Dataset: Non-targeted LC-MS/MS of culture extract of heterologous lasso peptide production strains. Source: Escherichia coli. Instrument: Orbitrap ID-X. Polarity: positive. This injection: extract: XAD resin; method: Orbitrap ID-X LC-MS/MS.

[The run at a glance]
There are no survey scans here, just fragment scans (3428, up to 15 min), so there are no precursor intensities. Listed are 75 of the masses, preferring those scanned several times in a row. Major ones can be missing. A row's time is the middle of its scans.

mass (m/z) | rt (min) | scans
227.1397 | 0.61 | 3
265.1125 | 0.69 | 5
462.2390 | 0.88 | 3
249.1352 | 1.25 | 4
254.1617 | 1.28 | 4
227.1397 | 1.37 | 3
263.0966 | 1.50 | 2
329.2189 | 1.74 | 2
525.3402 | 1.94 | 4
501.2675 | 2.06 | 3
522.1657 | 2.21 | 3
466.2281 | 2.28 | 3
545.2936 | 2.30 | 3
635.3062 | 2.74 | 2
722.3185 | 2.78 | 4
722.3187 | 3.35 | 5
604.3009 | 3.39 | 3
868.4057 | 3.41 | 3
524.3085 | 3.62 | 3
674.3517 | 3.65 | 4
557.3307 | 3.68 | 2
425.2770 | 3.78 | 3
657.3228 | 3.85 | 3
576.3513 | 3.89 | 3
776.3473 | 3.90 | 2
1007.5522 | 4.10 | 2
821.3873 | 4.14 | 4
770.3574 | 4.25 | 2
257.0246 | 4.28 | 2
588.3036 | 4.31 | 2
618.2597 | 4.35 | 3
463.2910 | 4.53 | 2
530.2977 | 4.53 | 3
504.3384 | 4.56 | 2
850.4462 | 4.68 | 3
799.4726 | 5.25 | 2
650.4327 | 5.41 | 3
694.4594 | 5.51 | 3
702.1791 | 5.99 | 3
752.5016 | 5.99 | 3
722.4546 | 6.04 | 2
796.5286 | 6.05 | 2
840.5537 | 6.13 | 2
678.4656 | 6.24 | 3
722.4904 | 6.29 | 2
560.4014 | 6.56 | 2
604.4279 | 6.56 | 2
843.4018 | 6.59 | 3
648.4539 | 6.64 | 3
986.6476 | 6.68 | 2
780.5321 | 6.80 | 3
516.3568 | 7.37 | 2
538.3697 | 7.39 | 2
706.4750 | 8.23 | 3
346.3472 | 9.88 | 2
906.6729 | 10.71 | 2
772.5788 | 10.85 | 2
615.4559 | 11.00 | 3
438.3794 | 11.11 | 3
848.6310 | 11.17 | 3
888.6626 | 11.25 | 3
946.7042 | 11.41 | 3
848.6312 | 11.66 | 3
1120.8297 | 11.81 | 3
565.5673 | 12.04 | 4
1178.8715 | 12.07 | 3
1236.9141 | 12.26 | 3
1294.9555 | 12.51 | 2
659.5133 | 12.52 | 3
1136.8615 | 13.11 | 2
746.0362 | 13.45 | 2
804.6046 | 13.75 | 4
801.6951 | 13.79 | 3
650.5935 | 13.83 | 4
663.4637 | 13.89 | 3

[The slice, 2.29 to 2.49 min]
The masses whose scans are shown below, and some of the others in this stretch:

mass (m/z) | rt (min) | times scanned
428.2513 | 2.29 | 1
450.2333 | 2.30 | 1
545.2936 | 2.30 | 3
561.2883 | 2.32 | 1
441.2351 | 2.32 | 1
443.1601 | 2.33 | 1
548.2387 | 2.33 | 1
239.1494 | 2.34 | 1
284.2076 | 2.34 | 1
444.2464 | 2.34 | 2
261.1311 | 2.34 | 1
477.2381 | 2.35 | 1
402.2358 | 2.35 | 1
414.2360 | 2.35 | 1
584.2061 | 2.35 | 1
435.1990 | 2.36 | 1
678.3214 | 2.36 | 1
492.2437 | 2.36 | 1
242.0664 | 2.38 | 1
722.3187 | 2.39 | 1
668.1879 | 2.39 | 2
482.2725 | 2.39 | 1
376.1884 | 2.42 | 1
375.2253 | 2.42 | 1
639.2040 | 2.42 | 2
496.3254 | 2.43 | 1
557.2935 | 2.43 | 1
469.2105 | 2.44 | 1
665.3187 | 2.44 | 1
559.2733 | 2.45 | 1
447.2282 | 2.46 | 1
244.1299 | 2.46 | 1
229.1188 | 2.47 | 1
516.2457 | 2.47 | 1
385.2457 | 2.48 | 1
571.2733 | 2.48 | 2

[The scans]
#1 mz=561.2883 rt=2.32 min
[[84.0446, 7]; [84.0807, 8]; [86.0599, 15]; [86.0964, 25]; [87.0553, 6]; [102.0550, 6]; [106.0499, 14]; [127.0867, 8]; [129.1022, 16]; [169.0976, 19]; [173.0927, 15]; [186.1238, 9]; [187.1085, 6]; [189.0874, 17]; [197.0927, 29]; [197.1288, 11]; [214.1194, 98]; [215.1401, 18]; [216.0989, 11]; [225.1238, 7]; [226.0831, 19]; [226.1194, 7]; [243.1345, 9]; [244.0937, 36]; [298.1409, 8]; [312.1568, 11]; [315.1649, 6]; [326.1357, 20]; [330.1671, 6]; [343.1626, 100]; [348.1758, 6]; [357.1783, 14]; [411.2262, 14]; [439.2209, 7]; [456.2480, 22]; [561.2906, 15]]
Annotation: Ion C23H41N6O10+, likely [M+H]+ of C23H40N6O10; structure open. Confidence 0.96. Likely class: Carboxylic acids and derivatives.
Fragment ions: 561.2906 = precursor; 348.1758 = C14H26N3O7+; 330.1671 = C14H24N3O6+; 326.1357 = C14H20N3O6+; 315.1649 = C12H27O9+; 244.0937 = C9H14N3O5+; 226.1194 = C10H16N3O3+; 226.0831 = C9H12N3O4+; 225.1238 = C11H17N2O3+; 216.0989 = C8H14N3O4+; 215.1401 = C10H19N2O3+; 214.1194 = C9H16N3O3+; 197.1288 = C10H17N2O2+; 197.0927 = C9H13N2O3+; 189.0874 = C7H13N2O4+; 187.1085 = C8H15N2O3+; 186.1238 = C8H16N3O2+; 173.0927 = C7H13N2O3+; 169.0976 = C8H13N2O2+; 129.1022 = C6H13N2O+; 127.0867 = C6H11N2O+; 106.0499 = C3H8NO3+; 102.0550 = C4H8NO2+; 87.0553 = C3H7N2O+; 86.0964 = C5H12N+; 86.0599 = C4H8NO+; 84.0807 = C5H10N+; 84.0446 = C4H6NO+
Chance of each structure for C23H40N6O10 [M+H]+: CCC(C)C(NC(=O)C(CCC(=O)O)NC(=O)C(CC(N)=O)NC(=O)C(N)C(C)C)C(=O)NC(CO)C(=O)O (in silico): 15%; something else: 85%

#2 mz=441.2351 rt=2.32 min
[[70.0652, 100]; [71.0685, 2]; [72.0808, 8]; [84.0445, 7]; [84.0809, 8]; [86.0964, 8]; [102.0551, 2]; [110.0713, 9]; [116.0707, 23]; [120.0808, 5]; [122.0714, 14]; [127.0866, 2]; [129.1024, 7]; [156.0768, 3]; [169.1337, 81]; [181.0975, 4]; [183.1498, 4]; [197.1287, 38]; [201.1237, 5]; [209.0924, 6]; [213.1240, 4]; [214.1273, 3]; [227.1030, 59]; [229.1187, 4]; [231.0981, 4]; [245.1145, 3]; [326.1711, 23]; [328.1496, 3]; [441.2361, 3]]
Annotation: Ion C20H33N4O7+, likely [M+H]+ of C20H32N4O7; structure open. Confidence 0.96.
Fragment ions: 441.2361 = precursor; 326.1711 = C15H24N3O5+; 227.1030 = C10H15N2O4+; 213.1240 = C10H17N2O3+; 209.0924 = C10H13N2O3+; 201.1237 = C9H17N2O3+; 197.1287 = C10H17N2O2+; 183.1498 = C10H19N2O+; 169.1337 = C9H17N2O+; 129.1024 = C6H13N2O+; 122.0714 = C6H8N3+; 120.0808 = C8H10N+; 116.0707 = C5H10NO2+; 110.0713 = C5H8N3+; 86.0964 = C5H12N+; 84.0809 = C5H10N+; 84.0445 = C4H6NO+; 72.0808 = C4H10N+; 70.0652 = C4H8N+
Chance of each structure for C20H32N4O7 [M+H]+: CC(C)C(NC(=O)C1CCCN1)C(=O)NC(CCC(=O)O)C(=O)N1CCCC1C(=O)O (in silico): 22%; something else: 78%

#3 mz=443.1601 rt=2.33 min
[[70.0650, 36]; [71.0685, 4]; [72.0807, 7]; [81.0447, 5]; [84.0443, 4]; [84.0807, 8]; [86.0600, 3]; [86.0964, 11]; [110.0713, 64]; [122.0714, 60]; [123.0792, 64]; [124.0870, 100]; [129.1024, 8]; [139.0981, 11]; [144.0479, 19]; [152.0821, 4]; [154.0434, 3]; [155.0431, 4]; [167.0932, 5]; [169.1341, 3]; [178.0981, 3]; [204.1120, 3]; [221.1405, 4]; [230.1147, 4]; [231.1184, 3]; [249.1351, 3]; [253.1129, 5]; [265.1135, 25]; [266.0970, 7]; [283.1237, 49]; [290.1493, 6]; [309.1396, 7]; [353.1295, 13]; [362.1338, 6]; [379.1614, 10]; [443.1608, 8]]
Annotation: Ion C18H27N4O7S+, likely [M+H]+ of C18H26N4O7S; structure open. Confidence 0.74.
Fragment ions: 443.1608 = precursor; 379.1614 = C17H23N4O6+ (CH4OS lost); 362.1338 = C17H20N3O6+; 353.1295 = C17H23NO5S+•; 290.1493 = C15H20N3O3+; 283.1237 = C14H21NO3S+•; 167.0932 = C7H11N4O+; 144.0479 = C6H10NOS+; 139.0981 = C6H11N4+; 129.1024 = C6H13N2O+; 124.0870 = C6H10N3+; 123.0792 = C6H9N3+•; 122.0714 = C6H8N3+; 110.0713 = C5H8N3+; 86.0964 = C5H12N+; 84.0807 = C5H10N+; 81.0447 = C4H5N2+; 72.0807 = C4H10N+; 70.0650 = C4H8N+

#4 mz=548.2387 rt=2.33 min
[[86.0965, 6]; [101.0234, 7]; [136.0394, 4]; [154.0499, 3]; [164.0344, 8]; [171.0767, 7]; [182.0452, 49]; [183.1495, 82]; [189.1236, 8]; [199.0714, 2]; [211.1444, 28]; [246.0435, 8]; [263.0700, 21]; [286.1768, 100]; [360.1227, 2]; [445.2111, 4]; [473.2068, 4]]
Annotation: Tentative composition C22H38N5O9S+. Confidence 0.56.
Fragment ions: 445.2111 = C19H33N4O6S+; 286.1768 = C13H24N3O4+; 211.1444 = C11H19N2O2+; 189.1236 = C8H17N2O3+; 183.1495 = C10H19N2O+; 182.0452 = C8H8NO4+; 171.0767 = C7H11N2O3+; 164.0344 = C8H6NO3+; 136.0394 = C7H6NO2+; 101.0234 = C4H5O3+; 86.0965 = C5H12N+

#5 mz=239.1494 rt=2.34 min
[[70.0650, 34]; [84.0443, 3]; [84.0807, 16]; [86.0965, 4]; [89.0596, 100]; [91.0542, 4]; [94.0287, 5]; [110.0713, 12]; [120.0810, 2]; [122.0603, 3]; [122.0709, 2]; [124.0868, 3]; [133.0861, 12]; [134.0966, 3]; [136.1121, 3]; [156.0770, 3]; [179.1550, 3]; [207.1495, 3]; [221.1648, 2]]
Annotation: By mass alone: 110.0713 C5H8N3+, 89.0596 C4H9O2+, 84.0807 C5H10N+, 70.0650 C4H8N+. Commonly read as 89.0596 (polyethylene glycol unit), 84.0807 (lysine or pipecolate immonium), 70.0650 (proline immonium), though other structures fit.

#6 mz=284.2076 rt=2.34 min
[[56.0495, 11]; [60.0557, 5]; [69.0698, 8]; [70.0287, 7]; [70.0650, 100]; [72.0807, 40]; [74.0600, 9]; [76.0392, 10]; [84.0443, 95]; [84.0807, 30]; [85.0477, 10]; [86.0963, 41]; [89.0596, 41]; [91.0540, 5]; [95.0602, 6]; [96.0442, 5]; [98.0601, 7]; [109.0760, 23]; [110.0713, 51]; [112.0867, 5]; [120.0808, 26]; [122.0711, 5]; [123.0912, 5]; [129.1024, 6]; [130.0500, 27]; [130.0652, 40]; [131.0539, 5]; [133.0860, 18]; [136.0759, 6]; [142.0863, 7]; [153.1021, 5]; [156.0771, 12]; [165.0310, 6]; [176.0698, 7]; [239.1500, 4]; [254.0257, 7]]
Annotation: Tentative composition C12H30NO6+. This scan alone may not settle the call. Confidence 0.79.
Fragment ions: 239.1500 = C10H23O6+ (C2H7N lost); 91.0540 = C7H7+; 89.0596 = C4H9O2+; 69.0698 = C5H9+

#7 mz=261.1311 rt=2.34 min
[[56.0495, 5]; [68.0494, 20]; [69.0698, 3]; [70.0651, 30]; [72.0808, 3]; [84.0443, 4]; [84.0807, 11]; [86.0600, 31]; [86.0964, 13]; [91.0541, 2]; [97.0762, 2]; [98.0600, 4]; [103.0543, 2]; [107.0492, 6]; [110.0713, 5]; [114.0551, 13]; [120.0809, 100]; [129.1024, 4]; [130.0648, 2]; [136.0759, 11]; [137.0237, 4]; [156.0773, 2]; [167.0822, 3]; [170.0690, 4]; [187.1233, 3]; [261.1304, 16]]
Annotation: By mass alone: 136.0759 C8H10NO+, 120.0809 C8H10N+, 114.0551 C5H8NO2+, 110.0713 C5H8N3+, 107.0492 C7H7O+, 86.0964 C5H12N+, 86.0600 C4H8NO+, 84.0807 C5H10N+, 70.0651 C4H8N+, 68.0494 C4H6N+. Commonly read as 120.0809 (phenylalanine immonium), 70.0651 (proline immonium), though other structures fit. Formula candidates: C8H17N6O4+, score 0.25.

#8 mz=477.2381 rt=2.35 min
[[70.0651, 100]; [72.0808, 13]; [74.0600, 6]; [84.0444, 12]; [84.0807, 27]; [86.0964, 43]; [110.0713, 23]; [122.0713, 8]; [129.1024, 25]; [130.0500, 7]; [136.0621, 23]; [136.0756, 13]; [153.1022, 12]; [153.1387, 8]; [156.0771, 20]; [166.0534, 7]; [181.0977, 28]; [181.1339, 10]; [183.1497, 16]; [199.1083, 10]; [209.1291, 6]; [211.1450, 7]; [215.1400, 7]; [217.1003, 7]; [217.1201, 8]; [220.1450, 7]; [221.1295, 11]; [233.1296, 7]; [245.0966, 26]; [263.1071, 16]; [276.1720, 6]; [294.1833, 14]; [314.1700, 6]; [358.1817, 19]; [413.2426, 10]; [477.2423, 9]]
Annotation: By mass alone: 156.0771 C6H10N3O2+, 153.1387 C9H17N2+, 153.1022 C8H13N2O+, 136.0756 C8H10NO+, 136.0621 C5H6N5+, 130.0500 C5H8NO3+, 129.1024 C6H13N2O+, 122.0713 C6H8N3+, 110.0713 C5H8N3+, 86.0964 C5H12N+, 84.0807 C5H10N+, 84.0444 C4H6NO+, 74.0600 C3H8NO+, 72.0808 C4H10N+, 70.0651 C4H8N+. Commonly read as 136.0621 (protonated adenine), 110.0713 (histidine immonium), 86.0964 (leucine or isoleucine immonium), though other structures fit.

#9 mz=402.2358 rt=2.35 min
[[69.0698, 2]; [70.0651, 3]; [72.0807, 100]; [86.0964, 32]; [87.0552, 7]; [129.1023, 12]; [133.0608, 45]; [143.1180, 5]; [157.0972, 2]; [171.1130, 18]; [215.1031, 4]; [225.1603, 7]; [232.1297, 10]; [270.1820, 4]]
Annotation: Ion C17H32N5O6+, likely [M+H]+ of C17H31N5O6; structure open. Confidence 1.00.
Fragment ions: 232.1297 = C9H18N3O4+; 225.1603 = C12H21N2O2+; 171.1130 = C8H15N2O2+; 143.1180 = C7H15N2O+; 133.0608 = C4H9N2O3+; 129.1023 = C6H13N2O+; 87.0552 = C3H7N2O+; 86.0964 = C5H12N+; 72.0807 = C4H10N+
Chance of each structure for C17H31N5O6 [M+H]+: CCC(C)C(N)C(=O)NCC(=O)NC(C(=O)NC(CC(N)=O)C(=O)O)C(C)C (in silico): 10%; CC(C)CC(N)C(=O)NCC(=O)NC(C(=O)NC(CC(N)=O)C(=O)O)C(C)C (in silico): 6%; something else: 84%

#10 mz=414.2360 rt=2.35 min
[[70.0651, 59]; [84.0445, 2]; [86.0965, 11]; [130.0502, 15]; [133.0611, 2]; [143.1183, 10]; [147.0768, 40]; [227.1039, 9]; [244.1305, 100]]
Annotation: Ion C18H32N5O6+, likely [M+H]+ of C18H31N5O6; structure open. Confidence 1.00. Likely class: Polypeptides.
Fragment ions: 147.0768 = C5H11N2O3+; 143.1183 = C7H15N2O+; 130.0502 = C5H8NO3+; 86.0965 = C5H12N+; 70.0651 = C4H8N+
Chance of each structure for C18H31N5O6 [M+H]+: CC(C)CC(NC(=O)CN)C(=O)N1CCCC1C(=O)NC(CCC(N)=O)C(=O)O (in silico): 6%; CCC(C)C(NC(=O)CN)C(=O)N1CCCC1C(=O)NC(CCC(N)=O)C(=O)O (in silico): 5%; something else: 89%

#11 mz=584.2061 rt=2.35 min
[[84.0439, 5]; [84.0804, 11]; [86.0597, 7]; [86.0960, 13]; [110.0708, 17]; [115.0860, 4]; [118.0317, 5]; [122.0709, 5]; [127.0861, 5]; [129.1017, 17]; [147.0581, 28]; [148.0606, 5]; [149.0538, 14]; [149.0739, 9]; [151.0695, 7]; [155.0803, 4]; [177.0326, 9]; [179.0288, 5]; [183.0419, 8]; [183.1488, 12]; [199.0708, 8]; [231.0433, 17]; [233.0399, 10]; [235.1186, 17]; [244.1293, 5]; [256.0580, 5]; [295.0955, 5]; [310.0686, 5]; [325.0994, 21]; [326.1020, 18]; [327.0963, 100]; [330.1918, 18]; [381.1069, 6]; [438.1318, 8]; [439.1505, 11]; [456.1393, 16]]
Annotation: Ion C21H38N5O10S2+, likely [M+H]+ of C21H37N5O10S2; structure open. This scan alone may not settle the call. Confidence 0.84.
Fragment ions: 456.1393 = C14H26N5O10S+; 439.1505 = C15H27N4O9S+; 381.1069 = C12H21N4O8S+; 327.0963 = C9H19N4O7S+; 256.0580 = C10H14N3OS2+; 244.1293 = C10H18N3O4+; 233.0399 = C7H9N2O7+; 199.0708 = C8H11N2O4+; 183.1488 = C10H19N2O+; 149.0739 = C5H13N2OS+; 147.0581 = C5H11N2OS+; 129.1017 = C6H13N2O+; 127.0861 = C6H11N2O+; 122.0709 = C6H8N3+; 118.0317 = C4H8NOS+; 115.0860 = C5H11N2O+; 110.0708 = C5H8N3+; 86.0960 = C5H12N+; 86.0597 = C4H8NO+; 84.0804 = C5H10N+; 84.0439 = C4H6NO+
Chance of each structure for C21H37N5O10S2 [M+H]+: CC(C)(CO)C(O)C(=O)NCCC(=O)NCCSSCC(NC(=O)CCC(N)C(=O)O)C(=O)NCC(=O)O (in silico): 16%; something else: 84%

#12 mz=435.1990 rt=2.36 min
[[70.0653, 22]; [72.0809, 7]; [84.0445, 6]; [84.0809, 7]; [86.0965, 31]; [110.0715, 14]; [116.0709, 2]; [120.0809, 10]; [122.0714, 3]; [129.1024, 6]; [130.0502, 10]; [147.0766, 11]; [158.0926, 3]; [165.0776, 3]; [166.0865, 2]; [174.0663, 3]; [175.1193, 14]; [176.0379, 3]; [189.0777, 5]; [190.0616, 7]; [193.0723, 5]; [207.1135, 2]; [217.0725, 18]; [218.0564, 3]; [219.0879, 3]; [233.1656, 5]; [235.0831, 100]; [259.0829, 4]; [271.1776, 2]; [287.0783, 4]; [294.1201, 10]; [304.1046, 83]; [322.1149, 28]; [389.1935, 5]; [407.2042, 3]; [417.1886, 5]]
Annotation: Formula candidates: C19H27N6O6+, score 0.50. If right, neutral C19H26N6O6, [M+H]+. If C19H27N6O6+: fragments: 417.1886 C19H25N6O5+, 389.1935 C18H25N6O4+, 322.1149 C13H16N5O5+, 304.1046 C13H14N5O4+, 294.1201 C12H16N5O4+, 287.0783 C13H11N4O4+, 235.0831 C10H11N4O3+, 233.1656 C14H21N2O+, 217.0725 C10H9N4O2+, 193.0723 C8H9N4O2+, 190.0616 C9H8N3O2+, 189.0777 C9H9N4O+, 175.1193 C6H15N4O2+, 147.0766 C5H11N2O3+, 130.0502 C5H8NO3+, 129.1024 C6H13N2O+, 120.0809 C8H10N+, 110.0715 C5H8N3+, 86.0965 C5H12N+, 84.0809 C5H10N+, 84.0445 C4H6NO+, 72.0809 C4H10N+, 70.0653 C4H8N+.

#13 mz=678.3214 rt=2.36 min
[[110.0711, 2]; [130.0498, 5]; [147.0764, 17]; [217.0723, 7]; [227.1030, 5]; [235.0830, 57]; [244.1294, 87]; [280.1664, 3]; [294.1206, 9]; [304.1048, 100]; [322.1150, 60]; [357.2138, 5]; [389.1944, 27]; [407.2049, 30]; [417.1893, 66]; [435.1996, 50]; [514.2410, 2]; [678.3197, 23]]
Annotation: Tentative composition C29H44N9O10+. Confidence 0.85.
Fragment ions: 678.3197 = precursor; 435.1996 = C19H27N6O6+; 407.2049 = C18H27N6O5+; 389.1944 = C18H25N6O4+; 244.1294 = C10H18N3O4+; 235.0830 = C10H11N4O3+; 227.1030 = C10H15N2O4+; 217.0723 = C10H9N4O2+; 147.0764 = C5H11N2O3+; 130.0498 = C5H8NO3+

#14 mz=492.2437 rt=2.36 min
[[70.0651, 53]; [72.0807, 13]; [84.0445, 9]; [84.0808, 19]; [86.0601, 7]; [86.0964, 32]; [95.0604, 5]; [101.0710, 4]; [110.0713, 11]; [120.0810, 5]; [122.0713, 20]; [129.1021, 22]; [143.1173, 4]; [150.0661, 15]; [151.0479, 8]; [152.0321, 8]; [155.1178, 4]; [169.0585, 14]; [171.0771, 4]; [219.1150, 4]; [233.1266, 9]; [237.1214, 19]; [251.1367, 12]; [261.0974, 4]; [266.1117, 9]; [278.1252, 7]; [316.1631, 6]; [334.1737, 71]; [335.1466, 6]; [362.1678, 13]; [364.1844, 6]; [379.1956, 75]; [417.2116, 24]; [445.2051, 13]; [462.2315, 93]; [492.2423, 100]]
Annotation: Tentative composition C21H35N5NaO7+. Another ion of the same compound would help confirm this. Confidence 0.70.
Fragment ions: 492.2423 = precursor; 462.2315 = C20H33N5NaO6+ (CH2O lost); 445.2051 = C20H30N4NaO6+ (CH5NO lost); 417.2116 = C19H30N4NaO5+ (C2H5NO2 lost); 379.1956 = C16H28N4NaO5+; 364.1844 = C16H27N3NaO5+; 335.1466 = C16H24NaO6+; 334.1737 = C15H25N3NaO4+; 278.1252 = C12H16N5O3+; 266.1117 = C10H17N3NaO4+; 251.1367 = C11H20N2NaO3+; 237.1214 = C10H18N2NaO3+; 233.1266 = C11H18N2NaO2+; 169.0585 = C5H10N2NaO3+; 152.0321 = C5H7NNaO3+; 151.0479 = C5H8N2NaO2+; 150.0661 = C7H8N3O+; 143.1173 = C7H15N2O+; 129.1021 = C6H13N2O+; 122.0713 = C6H8N3+; 120.0810 = C8H10N+; 110.0713 = C5H8N3+; 101.0710 = C4H9N2O+; 95.0604 = C5H7N2+; 86.0964 = C5H12N+; 86.0601 = C4H8NO+; 84.0808 = C5H10N+; 84.0445 = C4H6NO+; 72.0807 = C4H10N+; 70.0651 = C4H8N+

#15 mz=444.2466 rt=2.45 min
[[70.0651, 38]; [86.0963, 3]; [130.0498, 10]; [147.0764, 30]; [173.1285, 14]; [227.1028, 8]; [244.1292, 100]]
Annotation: Ion C19H34N5O7+, likely [M+H]+ of C19H33N5O7; structure open. Confidence 0.97.
Fragment ions: 244.1292 = C10H18N3O4+; 227.1028 = C10H15N2O4+; 173.1285 = C8H17N2O2+; 147.0764 = C5H11N2O3+; 130.0498 = C5H8NO3+; 70.0651 = C4H8N+

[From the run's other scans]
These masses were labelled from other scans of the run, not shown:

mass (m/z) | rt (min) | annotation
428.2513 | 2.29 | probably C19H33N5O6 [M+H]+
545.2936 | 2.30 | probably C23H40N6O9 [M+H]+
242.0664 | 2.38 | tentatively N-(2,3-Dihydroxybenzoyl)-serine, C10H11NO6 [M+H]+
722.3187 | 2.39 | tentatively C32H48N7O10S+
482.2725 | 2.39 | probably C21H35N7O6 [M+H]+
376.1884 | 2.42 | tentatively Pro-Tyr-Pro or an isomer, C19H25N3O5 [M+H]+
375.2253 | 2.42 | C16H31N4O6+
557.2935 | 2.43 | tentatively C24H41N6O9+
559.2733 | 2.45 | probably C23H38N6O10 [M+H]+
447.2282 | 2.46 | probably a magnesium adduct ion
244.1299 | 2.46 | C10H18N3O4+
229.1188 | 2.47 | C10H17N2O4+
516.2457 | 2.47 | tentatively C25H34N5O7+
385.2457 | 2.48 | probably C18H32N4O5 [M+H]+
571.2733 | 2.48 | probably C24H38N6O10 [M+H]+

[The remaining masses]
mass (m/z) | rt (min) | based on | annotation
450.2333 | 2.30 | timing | probably [M+Na]+ of the molecule that gives 428.2513 (C19H33N5O6)
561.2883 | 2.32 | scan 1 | probably C23H40N6O10 [M+H]+
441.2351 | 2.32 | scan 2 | probably C20H32N4O7 [M+H]+
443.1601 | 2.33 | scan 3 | probably C18H26N4O7S [M+H]+
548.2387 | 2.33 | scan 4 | tentatively C22H38N5O9S+
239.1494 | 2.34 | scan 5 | unassigned
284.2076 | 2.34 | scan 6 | tentatively C12H30NO6+
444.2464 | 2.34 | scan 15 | probably C19H33N5O7 [M+H]+
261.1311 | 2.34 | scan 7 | unassigned
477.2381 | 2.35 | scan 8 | unassigned
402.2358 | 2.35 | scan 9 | probably C17H31N5O6 [M+H]+
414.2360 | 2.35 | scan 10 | probably C18H31N5O6 [M+H]+
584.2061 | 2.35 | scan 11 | probably C21H37N5O10S2 [M+H]+
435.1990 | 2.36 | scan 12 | unassigned
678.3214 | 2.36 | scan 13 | tentatively C29H44N9O10+
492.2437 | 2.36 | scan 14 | tentatively C21H35N5NaO7+
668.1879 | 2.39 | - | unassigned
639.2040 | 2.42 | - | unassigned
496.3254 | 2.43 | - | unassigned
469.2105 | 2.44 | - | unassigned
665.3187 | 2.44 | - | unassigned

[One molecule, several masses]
- At 2.29 min, 2 masses probably come from one molecule, C19H33N5O6: 428.2513 [M+H]+ and 450.2333 [M+Na]+.